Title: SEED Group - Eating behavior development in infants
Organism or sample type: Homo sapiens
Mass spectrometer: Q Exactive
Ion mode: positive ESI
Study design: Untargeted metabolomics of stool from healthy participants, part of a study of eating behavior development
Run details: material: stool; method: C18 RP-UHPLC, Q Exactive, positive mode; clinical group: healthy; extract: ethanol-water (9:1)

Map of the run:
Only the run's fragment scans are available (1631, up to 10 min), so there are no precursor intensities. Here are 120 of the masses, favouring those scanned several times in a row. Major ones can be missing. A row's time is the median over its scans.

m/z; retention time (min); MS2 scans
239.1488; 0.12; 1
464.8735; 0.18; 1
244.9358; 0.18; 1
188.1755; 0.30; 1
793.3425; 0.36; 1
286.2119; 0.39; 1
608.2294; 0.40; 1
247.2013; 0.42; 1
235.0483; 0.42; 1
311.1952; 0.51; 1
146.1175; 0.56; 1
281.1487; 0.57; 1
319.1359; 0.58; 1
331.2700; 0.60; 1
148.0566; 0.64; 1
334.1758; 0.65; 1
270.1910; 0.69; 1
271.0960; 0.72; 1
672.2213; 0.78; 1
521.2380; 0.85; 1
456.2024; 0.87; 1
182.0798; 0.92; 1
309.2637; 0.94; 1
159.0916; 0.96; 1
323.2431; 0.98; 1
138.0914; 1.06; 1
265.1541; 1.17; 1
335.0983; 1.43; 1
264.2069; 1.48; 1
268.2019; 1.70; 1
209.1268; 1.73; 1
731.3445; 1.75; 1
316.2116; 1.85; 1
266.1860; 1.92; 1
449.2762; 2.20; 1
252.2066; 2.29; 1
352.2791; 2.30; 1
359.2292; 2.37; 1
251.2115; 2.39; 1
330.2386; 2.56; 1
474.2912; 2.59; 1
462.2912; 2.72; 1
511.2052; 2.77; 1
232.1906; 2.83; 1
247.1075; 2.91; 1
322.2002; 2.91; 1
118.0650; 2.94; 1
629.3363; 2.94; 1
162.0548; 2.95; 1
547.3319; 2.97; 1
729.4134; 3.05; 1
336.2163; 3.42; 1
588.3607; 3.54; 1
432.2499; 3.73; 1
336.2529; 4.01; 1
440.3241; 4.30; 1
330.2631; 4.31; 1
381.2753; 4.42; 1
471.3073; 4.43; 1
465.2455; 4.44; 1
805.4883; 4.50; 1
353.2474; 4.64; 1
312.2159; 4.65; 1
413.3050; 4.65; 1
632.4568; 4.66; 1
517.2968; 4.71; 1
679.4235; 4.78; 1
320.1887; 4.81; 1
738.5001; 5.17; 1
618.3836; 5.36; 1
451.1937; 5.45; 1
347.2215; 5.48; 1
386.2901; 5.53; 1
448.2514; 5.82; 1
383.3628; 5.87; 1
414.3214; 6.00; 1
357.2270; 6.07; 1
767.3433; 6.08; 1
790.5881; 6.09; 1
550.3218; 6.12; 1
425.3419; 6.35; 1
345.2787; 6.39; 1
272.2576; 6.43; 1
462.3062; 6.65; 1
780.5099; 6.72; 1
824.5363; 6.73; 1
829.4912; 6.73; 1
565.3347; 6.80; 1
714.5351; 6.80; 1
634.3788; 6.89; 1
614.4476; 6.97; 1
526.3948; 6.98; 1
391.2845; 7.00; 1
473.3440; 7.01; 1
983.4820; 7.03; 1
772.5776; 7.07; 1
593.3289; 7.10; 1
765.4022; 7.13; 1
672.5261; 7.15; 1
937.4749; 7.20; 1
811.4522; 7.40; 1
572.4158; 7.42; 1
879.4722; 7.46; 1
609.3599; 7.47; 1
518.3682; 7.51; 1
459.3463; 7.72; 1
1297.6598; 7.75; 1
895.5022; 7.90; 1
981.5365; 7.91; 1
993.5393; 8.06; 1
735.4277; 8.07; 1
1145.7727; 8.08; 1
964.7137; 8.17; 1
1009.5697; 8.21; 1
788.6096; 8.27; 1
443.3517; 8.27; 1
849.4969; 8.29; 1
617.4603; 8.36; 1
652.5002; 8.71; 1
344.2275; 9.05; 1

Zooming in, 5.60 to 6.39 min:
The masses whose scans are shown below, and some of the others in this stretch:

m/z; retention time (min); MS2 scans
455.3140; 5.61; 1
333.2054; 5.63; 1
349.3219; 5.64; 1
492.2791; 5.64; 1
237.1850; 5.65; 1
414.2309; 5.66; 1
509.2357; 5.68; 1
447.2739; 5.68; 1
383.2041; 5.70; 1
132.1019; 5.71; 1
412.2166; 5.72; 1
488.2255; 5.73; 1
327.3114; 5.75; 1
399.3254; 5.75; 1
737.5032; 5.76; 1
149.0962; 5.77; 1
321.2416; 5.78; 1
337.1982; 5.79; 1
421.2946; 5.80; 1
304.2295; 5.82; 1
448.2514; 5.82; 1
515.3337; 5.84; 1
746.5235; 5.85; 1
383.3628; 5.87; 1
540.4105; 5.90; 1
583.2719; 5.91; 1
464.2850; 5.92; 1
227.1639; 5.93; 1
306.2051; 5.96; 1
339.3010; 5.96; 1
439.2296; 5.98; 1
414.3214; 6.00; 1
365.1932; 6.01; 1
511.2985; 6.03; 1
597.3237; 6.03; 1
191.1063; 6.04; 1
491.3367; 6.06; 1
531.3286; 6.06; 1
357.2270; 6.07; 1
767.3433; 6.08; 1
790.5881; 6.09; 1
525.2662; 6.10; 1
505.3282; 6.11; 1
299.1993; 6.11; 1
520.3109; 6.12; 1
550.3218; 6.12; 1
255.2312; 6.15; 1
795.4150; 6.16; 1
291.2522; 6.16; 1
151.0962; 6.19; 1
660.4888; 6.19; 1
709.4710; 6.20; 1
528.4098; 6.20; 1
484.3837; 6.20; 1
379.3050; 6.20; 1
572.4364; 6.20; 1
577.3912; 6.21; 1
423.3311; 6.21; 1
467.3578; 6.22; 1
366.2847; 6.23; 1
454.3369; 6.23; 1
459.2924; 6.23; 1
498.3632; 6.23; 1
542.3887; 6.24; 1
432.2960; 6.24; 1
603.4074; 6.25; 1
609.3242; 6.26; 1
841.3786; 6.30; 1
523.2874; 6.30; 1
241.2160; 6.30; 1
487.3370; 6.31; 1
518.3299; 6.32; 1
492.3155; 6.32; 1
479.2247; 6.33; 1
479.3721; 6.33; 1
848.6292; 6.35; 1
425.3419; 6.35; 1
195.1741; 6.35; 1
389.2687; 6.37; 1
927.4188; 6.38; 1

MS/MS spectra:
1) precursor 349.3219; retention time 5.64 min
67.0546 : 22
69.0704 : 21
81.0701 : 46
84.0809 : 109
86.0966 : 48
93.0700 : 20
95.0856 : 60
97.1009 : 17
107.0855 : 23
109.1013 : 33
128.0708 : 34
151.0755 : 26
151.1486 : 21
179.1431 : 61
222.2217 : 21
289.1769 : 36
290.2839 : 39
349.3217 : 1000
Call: Low-mass fragments fit 128.0708 C6H10NO2+, 95.0856 C7H11+, 86.0966 C5H12N+, 84.0809 C5H10N+, 81.0701 C6H9+. Possible markers: 86.0966 (leucine or isoleucine immonium), 84.0809 (lysine or pipecolate immonium). Ranked ion formulas (unconfirmed): C22H41N2O+ 0.11. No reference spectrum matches. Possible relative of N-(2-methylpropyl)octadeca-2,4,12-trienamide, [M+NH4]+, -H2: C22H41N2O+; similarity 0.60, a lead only.

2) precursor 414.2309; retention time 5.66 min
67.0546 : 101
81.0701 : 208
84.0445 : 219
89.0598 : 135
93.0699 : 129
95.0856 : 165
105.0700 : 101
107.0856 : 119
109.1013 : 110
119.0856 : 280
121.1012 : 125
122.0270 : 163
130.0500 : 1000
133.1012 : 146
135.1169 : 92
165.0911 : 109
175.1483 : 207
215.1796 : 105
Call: Tentative composition C21H36NO5S+. Class: Carboxylic acids and derivatives.

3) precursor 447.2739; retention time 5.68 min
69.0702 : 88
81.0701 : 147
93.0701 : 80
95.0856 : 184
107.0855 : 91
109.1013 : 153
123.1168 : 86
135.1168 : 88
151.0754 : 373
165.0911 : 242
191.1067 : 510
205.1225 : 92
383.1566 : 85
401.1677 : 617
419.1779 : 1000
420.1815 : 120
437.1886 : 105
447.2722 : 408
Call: Low-mass fragments fit 109.1013 C8H13+, 107.0855 C8H11+, 95.0856 C7H11+, 81.0701 C6H9+, 69.0702 C5H9+. No formula scored well. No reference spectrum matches.

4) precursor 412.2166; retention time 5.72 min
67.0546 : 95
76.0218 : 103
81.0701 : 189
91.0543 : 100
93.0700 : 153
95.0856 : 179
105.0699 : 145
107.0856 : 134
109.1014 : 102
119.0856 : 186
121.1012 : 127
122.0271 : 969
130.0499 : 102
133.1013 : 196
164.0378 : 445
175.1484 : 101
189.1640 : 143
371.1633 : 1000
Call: Peaks explained: 164.0378 C5H10NO3S+, 122.0271 C3H8NO2S+, 119.0856 C9H11+, 95.0856 C7H11+, 93.0700 C7H9+, 81.0701 C6H9+. Likely formula C21H33NO5S ([M+H]+, ion C21H34NO5S+). Class: Carboxylic acids and derivatives.
Possible structures for C21H33NO5S [M+H]+ (probability): 14% CCCCCCCC=CC=CC=CC(CC(=O)O)SCC(NC(C)=O)C(=O)O (in silico); 3% CCCCCC=CC=CC=CC(CCCC(=O)O)SCC(NC(C)=O)C(=O)O (in silico); 83% other

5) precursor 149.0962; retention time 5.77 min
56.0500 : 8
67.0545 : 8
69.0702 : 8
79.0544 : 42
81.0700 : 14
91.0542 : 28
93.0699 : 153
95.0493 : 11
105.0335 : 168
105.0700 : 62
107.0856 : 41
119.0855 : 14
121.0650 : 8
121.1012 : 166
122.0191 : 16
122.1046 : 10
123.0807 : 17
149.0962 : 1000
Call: Losses from the precursor: C2H2O to 107.0856. Likely formula C10H12O ([M+H]+, ion C10H13O+).
Possible structures for C10H12O [M+H]+ (probability): 5% Mesitaldehyde, Cc1cc(C)c(C=O)c(C)c1; 3% Cuminaldehyde, CC(C)c1ccc(C=O)cc1; 3% 2,4,5-trimethylbenzaldehyde, Cc1cc(C)c(C=O)cc1C; 89% other

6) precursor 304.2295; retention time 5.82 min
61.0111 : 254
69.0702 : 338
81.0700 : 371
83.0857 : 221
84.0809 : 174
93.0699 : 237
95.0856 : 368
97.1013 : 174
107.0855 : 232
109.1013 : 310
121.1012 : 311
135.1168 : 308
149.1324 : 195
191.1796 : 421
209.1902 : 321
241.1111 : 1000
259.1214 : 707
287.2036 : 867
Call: Losses from the precursor: NH3 to 287.2036. Peaks explained: 287.2036 C16H31O2S+, 191.1796 C14H23+, 81.0700 C6H9+. The ion is C16H34NO2S+.

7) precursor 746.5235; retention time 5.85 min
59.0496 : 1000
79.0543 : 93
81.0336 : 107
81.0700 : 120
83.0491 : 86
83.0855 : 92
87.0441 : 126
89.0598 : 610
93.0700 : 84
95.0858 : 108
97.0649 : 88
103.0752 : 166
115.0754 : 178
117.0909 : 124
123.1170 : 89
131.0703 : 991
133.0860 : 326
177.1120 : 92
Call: Likely formula C36H72O14 ([M+NH4]+, ion C36H76NO14+). This scan alone may not settle the call.
Possible structures for C36H72O14 [M+NH4]+ (probability): 13% CC(O)COC(C)COC(C)COC(C)COC(C)COC(C)COC(C)COC(C)COC(C)COC(C)COC(C)COCCC(=O)O; 87% other

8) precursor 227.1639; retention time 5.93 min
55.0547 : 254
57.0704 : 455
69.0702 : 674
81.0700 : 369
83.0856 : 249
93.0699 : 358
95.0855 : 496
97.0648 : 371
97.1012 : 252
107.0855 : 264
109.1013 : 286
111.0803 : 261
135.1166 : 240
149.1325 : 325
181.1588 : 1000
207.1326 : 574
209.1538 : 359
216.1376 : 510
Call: Losses from the precursor: H2O to 209.1538, CH2O2 to 181.1588. Low-mass fragments fit 97.0648 C6H9O+, 95.0855 C7H11+, 81.0700 C6H9+, 69.0702 C5H9+, 57.0704 C4H9+. No formula scored well. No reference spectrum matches.

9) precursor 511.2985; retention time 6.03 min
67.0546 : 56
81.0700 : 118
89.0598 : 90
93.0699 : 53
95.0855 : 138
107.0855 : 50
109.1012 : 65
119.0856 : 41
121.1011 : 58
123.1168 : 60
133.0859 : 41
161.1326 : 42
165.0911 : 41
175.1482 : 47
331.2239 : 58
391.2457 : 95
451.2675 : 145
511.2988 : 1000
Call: Low-mass fragments fit 123.1168 C9H15+, 109.1012 C8H13+, 95.0855 C7H11+, 89.0598 C4H9O2+, 81.0700 C6H9+. Possible markers: 89.0598 (polyethylene glycol unit). No formula scored well. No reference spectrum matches.

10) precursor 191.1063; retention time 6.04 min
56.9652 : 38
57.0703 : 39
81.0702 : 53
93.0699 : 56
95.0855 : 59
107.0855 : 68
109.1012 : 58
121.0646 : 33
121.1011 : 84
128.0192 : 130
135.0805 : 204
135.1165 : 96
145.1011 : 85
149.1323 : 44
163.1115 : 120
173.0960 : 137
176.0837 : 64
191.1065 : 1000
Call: Losses from the precursor: H2O to 173.0960, CO to 163.1115, CH2O2 to 145.1011. Low-mass fragments fit 145.1011 C11H13+, 135.1165 C10H15+, 109.1012 C8H13+, 107.0855 C8H11+, 95.0855 C7H11+. No formula scored well. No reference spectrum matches.

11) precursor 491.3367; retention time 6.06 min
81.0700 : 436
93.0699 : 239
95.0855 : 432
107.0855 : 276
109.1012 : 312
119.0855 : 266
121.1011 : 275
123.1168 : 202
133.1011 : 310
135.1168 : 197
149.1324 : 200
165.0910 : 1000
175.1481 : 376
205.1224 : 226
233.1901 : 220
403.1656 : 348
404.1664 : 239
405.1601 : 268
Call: Low-mass fragments fit 119.0855 C9H11+, 109.1012 C8H13+, 107.0855 C8H11+, 95.0855 C7H11+, 81.0700 C6H9+. No formula scored well. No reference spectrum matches.

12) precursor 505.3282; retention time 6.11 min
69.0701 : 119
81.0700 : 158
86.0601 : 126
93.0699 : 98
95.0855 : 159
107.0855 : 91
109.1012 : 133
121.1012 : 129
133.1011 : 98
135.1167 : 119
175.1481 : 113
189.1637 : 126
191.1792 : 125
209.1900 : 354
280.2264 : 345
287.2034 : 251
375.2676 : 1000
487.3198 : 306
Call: Losses from the precursor: H2O to 487.3198. Low-mass fragments fit 109.1012 C8H13+, 95.0855 C7H11+, 86.0601 C4H8NO+, 81.0700 C6H9+, 69.0701 C5H9+. No formula scored well. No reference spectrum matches.

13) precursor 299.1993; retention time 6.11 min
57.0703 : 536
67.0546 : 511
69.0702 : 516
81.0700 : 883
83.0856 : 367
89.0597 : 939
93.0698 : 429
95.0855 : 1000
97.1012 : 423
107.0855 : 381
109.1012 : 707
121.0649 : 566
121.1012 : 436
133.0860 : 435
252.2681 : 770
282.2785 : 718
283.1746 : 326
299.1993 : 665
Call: Low-mass fragments fit 121.0649 C8H9O+, 109.1012 C8H13+, 95.0855 C7H11+, 89.0597 C4H9O2+, 81.0700 C6H9+. Possible markers: 89.0597 (polyethylene glycol unit). No formula scored well. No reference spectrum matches.

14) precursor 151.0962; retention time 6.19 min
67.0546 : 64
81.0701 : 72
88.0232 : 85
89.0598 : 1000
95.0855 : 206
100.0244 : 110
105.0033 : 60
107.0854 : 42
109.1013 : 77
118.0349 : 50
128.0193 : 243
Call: Assigned product ions: 89.0598 C4H9O2+, 67.0546 C5H7+. [M+H]+ of C6H14O4; a weak lead is Triethylene glycol, OCCOCCOCCO or something close to it. Class: Organooxygen compounds.
Possible structures for C6H14O4 [M+H]+ (probability): 46% Triethylene glycol, OCCOCCOCCO; 54% other

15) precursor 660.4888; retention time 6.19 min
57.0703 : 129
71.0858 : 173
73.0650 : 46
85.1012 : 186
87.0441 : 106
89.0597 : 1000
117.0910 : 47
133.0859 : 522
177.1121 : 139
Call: [M+NH4]+ of C32H66O12; a weak lead is CCCCCCCCCCOCCOCCOCCOCCOCCOCCOCCOCCOCCOCCOCCO or something close to it. Class: Organooxygen compounds.

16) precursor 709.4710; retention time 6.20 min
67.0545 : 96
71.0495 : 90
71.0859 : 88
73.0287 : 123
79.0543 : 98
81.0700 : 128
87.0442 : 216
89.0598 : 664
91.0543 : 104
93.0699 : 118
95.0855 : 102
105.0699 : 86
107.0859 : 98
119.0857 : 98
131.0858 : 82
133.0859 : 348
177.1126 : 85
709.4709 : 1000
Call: Likely formula C34H70O13 ([M+Na]+, ion C34H70NaO13+). Another ion of the same compound would help confirm this.

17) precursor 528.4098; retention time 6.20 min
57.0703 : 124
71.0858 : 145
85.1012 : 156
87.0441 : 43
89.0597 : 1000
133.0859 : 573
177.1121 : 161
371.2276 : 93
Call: [M+NH4]+ of C26H54O9; probably CCCCCCCCCCOCCOCCOCCOCCOCCOCCOCCOCCO or a near isomer. Class: Organooxygen compounds.

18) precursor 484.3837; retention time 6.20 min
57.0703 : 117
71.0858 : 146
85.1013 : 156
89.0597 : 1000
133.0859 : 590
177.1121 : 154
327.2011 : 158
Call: [M+NH4]+ of C24H50O8; a weak lead is CCCCCCCCCCOCCOCCOCCOCCOCCOCCOCCO or something close to it.

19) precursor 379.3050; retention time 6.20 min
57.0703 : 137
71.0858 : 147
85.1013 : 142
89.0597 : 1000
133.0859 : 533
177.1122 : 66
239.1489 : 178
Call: [M+H]+ of C20H42O6; a weak lead is 2-[2-[2-[2-(2-decoxyethoxy)ethoxy]ethoxy]ethoxy]ethanol, CCCCCCCCCCOCCOCCOCCOCCOCCO or something close to it. Class: Organooxygen compounds.

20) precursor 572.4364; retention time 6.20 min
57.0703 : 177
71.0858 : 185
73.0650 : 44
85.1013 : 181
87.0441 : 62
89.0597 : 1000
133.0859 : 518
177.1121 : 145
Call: Peaks explained: 89.0597 C4H9O2+, 85.1013 C6H13+, 71.0858 C5H11+. [M+NH4]+ of C28H58O10; a weak lead is CCCCCCCCCCOCCOCCOCCOCCOCCOCCOCCOCCOCCO or something close to it. Class: Organooxygen compounds.

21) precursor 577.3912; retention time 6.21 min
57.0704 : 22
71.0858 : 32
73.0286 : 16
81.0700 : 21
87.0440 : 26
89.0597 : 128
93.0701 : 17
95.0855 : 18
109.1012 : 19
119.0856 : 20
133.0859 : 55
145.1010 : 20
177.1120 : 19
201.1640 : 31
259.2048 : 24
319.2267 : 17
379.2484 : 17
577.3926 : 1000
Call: Appears at about the same time as scan 20, and the two masses fit one molecule, C28H58O10, as [M+NH4]+ there and [M+Na]+ here. So this ion is probably C28H58NaO10+.

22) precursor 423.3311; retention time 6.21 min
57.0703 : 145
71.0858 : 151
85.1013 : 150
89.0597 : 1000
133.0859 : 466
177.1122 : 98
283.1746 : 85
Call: [M+H]+ of C22H46O7; a weak lead is CCCCCCCCCCOCCOCCOCCOCCOCCOCCO or something close to it.

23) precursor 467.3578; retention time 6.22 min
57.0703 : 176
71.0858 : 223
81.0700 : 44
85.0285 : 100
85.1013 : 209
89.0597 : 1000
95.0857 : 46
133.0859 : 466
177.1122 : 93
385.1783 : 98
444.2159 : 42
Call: Appears at about the same time as scan 18, and the two masses fit one molecule, C24H50O8, as [M+NH4]+ there and [M+H]+ here. [M+H]+ of C24H50O8; a weak lead is CCCCCCCCCCOCCOCCOCCOCCOCCOCCOCCO or something close to it. Class: Organooxygen compounds.

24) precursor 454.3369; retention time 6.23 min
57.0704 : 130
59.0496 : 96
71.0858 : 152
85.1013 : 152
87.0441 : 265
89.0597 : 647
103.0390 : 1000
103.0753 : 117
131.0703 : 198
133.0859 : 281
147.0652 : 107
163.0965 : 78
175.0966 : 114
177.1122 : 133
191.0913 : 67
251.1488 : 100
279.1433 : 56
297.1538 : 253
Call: Assigned product ions: 297.1538 C12H25O8+, 103.0390 C4H7O3+, 89.0597 C4H9O2+, 87.0441 C4H7O2+. [M+NH4]+ of C22H44O8; a weak lead is CCCCCCCCCCOCCOCCOCCOCCOCCOCC(=O)O or something close to it. Class: Carboxylic acids and derivatives.

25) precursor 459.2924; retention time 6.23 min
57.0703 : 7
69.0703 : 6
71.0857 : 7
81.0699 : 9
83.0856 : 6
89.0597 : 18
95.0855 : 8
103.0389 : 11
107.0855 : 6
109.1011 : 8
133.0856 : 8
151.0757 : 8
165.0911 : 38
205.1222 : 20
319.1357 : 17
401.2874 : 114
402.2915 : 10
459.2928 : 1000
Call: Elutes with scan 24, and together they fit one molecule, C22H44O8, as [M+NH4]+ there and [M+Na]+ here. Assigned ions: 401.2874 C20H42NaO6+, 319.1357 C12H24NaO8+, 205.1222 C13H17O2+, 165.0911 C10H13O2+, 103.0389 C4H7O3+, 89.0597 C4H9O2+. [M+Na]+ of C22H44O8; a weak lead is CCCCCCCCCCOCCOCCOCCOCCOCCOCC(=O)O or something close to it.

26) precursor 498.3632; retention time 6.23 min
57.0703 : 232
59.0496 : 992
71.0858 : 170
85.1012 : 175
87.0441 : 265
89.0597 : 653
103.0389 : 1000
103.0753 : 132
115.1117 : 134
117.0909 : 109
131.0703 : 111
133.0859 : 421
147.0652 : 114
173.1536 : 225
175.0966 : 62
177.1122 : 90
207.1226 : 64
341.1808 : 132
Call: Peaks explained: 173.1536 C10H21O2+, 103.0389 C4H7O3+, 89.0597 C4H9O2+, 87.0441 C4H7O2+, 59.0496 C3H7O+, 57.0703 C4H9+. [M+NH4]+ of C24H48O9; a weak lead is CCCCCCCCCCOCCOCCOCCOCCOCCOCCOCC(=O)O or something close to it.

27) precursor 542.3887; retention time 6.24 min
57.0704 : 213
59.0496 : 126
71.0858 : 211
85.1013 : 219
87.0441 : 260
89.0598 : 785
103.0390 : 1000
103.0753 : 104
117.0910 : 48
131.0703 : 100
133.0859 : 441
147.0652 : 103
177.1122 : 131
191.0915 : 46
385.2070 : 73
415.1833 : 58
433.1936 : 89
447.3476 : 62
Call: Assigned product ions: 103.0390 C4H7O3+, 89.0598 C4H9O2+, 87.0441 C4H7O2+, 85.1013 C6H13+, 71.0858 C5H11+, 57.0704 C4H9+. [M+NH4]+ of C26H52O10; probably CCCCCCCCCCOCCOCCOCCOCCOCCOCCOCCOCC(=O)O or a near isomer. Class: Carboxylic acids and derivatives.

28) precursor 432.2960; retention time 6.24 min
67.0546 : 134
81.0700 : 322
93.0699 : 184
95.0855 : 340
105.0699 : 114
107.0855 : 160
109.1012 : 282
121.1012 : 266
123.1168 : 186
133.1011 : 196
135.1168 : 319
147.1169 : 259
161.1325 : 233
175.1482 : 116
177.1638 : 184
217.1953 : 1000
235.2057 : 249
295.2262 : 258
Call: Likely formula C22H38O7 ([M+NH4]+, ion C22H42NO7+).

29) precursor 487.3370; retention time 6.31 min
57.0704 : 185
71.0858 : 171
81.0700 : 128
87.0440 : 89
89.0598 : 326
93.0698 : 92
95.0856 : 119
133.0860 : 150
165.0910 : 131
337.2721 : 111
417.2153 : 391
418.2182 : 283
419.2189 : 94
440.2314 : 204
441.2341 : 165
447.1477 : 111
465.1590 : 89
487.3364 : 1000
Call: Low-mass fragments fit 95.0856 C7H11+, 89.0598 C4H9O2+, 81.0700 C6H9+, 71.0858 C5H11+, 57.0704 C4H9+. Possible markers: 89.0598 (polyethylene glycol unit). No formula scored well. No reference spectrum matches.

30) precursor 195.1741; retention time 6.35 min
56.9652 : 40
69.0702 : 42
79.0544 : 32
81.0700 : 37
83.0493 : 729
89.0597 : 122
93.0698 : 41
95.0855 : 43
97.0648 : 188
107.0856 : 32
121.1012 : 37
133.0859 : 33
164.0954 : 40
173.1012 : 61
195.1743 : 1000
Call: Likely formula C13H22O ([M+H]+, ion C13H23O+).
Possible structures for C13H22O [M+H]+ (probability): 10% C#CC(O)C=CCCCCCCCC (in silico); 4% 2,4-Tridecadienal, CCCCCCCCC=CC=CC=O; 3% 5-octylcyclopent-2-en-1-one, CCCCCCCCC1CC=CC1=O; 83% other

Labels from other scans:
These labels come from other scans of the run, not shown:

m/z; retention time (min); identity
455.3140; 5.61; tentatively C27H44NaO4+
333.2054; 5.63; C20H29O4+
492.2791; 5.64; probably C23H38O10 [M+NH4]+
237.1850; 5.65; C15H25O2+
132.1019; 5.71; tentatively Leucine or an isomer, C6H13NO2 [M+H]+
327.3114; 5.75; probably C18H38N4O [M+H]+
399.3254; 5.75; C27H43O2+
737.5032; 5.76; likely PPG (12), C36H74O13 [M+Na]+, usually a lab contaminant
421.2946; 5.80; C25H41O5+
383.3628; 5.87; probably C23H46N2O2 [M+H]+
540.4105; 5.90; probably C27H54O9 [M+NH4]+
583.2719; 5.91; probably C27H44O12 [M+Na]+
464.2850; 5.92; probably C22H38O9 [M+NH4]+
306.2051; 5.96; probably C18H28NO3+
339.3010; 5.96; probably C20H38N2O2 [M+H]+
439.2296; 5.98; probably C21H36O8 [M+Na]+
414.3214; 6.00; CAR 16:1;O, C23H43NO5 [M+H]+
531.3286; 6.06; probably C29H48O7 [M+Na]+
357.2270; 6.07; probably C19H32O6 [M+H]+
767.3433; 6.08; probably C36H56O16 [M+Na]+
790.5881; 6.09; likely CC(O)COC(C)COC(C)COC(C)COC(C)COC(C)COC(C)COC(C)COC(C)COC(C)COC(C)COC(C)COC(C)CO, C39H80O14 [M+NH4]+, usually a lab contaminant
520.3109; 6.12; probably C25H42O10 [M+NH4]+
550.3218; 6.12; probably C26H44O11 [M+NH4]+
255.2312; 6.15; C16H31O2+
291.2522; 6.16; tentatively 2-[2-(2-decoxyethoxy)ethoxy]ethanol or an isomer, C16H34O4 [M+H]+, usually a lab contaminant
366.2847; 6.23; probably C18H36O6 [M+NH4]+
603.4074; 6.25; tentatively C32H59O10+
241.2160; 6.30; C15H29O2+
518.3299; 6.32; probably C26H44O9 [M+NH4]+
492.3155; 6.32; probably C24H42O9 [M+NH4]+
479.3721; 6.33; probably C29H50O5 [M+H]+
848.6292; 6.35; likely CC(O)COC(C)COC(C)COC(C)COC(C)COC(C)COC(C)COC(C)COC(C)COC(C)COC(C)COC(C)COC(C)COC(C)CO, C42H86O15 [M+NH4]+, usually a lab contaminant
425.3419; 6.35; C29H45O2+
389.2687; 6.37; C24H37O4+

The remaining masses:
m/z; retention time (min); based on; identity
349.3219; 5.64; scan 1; unlabelled
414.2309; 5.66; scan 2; tentatively C21H36NO5S+
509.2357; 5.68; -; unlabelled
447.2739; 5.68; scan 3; unlabelled
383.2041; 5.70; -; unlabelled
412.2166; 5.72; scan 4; probably C21H33NO5S [M+H]+
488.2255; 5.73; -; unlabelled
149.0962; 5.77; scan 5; probably C10H12O [M+H]+
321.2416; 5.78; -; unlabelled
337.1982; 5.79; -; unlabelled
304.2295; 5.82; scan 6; C16H34NO2S+
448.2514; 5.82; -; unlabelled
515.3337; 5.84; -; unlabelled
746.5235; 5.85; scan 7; probably C36H72O14 [M+NH4]+
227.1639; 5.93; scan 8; unlabelled
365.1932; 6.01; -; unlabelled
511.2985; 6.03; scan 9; unlabelled
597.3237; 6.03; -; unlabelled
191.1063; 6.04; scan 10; unlabelled
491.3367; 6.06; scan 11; unlabelled
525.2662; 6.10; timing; probably [M+Na]+ of the molecule that gives 520.3109 (C25H42O10)
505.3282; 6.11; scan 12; unlabelled
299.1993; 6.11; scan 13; unlabelled
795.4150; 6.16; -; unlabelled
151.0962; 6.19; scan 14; tentatively Triethylene glycol or an isomer, C6H14O4 [M+H]+, usually a lab contaminant
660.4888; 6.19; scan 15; tentatively CCCCCCCCCCOCCOCCOCCOCCOCCOCCOCCOCCOCCOCCOCCO or an isomer, C32H66O12 [M+NH4]+, usually a lab contaminant
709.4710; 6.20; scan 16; probably C34H70O13 [M+Na]+
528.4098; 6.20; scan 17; likely CCCCCCCCCCOCCOCCOCCOCCOCCOCCOCCOCCO or an isomer, C26H54O9 [M+NH4]+, usually a lab contaminant
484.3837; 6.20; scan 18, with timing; probably [M+NH4]+ of the molecule that gives 467.3578 (tentatively CCCCCCCCCCOCCOCCOCCOCCOCCOCCOCCO or an isomer), usually a lab contaminant
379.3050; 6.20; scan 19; tentatively 2-[2-[2-[2-(2-decoxyethoxy)ethoxy]ethoxy]ethoxy]ethanol or an isomer, C20H42O6 [M+H]+, usually a lab contaminant
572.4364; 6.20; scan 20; tentatively CCCCCCCCCCOCCOCCOCCOCCOCCOCCOCCOCCOCCO or an isomer, C28H58O10 [M+NH4]+, usually a lab contaminant
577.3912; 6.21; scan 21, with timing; probably [M+Na]+ of the molecule that gives 572.4364 (tentatively CCCCCCCCCCOCCOCCOCCOCCOCCOCCOCCOCCOCCO or an isomer), usually a lab contaminant
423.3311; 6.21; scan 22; tentatively CCCCCCCCCCOCCOCCOCCOCCOCCOCCO or an isomer, C22H46O7 [M+H]+, usually a lab contaminant
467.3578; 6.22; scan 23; tentatively CCCCCCCCCCOCCOCCOCCOCCOCCOCCOCCO or an isomer, C24H50O8 [M+H]+, usually a lab contaminant
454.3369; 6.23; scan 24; tentatively CCCCCCCCCCOCCOCCOCCOCCOCCOCC(=O)O or an isomer, C22H44O8 [M+NH4]+, usually a lab contaminant
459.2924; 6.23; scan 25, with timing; probably [M+Na]+ of the molecule that gives 454.3369 (tentatively CCCCCCCCCCOCCOCCOCCOCCOCCOCC(=O)O or an isomer), usually a lab contaminant
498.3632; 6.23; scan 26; tentatively CCCCCCCCCCOCCOCCOCCOCCOCCOCCOCC(=O)O or an isomer, C24H48O9 [M+NH4]+, usually a lab contaminant
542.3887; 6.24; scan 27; likely CCCCCCCCCCOCCOCCOCCOCCOCCOCCOCCOCC(=O)O or an isomer, C26H52O10 [M+NH4]+, usually a lab contaminant
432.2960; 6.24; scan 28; probably C22H38O7 [M+NH4]+
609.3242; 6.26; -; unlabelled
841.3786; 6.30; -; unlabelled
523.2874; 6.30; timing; probably [M+Na]+ of the molecule that gives 518.3299 (C26H44O9)
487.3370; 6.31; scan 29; unlabelled
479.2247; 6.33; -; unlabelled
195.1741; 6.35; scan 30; probably C13H22O [M+H]+
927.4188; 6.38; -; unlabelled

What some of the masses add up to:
- At 6.12 min, 2 masses probably come from one molecule, C25H42O10: 520.3109 [M+NH4]+ and 525.2662 [M+Na]+.
- At 6.20 min, 2 masses probably come from one molecule, tentatively CCCCCCCCCCOCCOCCOCCOCCOCCOCCOCCOCCOCCO or an isomer (C28H58O10), usually a lab contaminant: 572.4364 [M+NH4]+ and 577.3912 [M+Na]+.
- At 6.22 min, 2 masses probably come from one molecule, tentatively CCCCCCCCCCOCCOCCOCCOCCOCCOCCOCCO or an isomer (C24H50O8), usually a lab contaminant: 467.3578 [M+H]+ and 484.3837 [M+NH4]+.
- At 6.23 min, 2 masses probably come from one molecule, tentatively CCCCCCCCCCOCCOCCOCCOCCOCCOCC(=O)O or an isomer (C22H44O8), usually a lab contaminant: 454.3369 [M+NH4]+ and 459.2924 [M+Na]+.
- At 6.32 min, 2 masses probably come from one molecule, C26H44O9: 518.3299 [M+NH4]+ and 523.2874 [M+Na]+.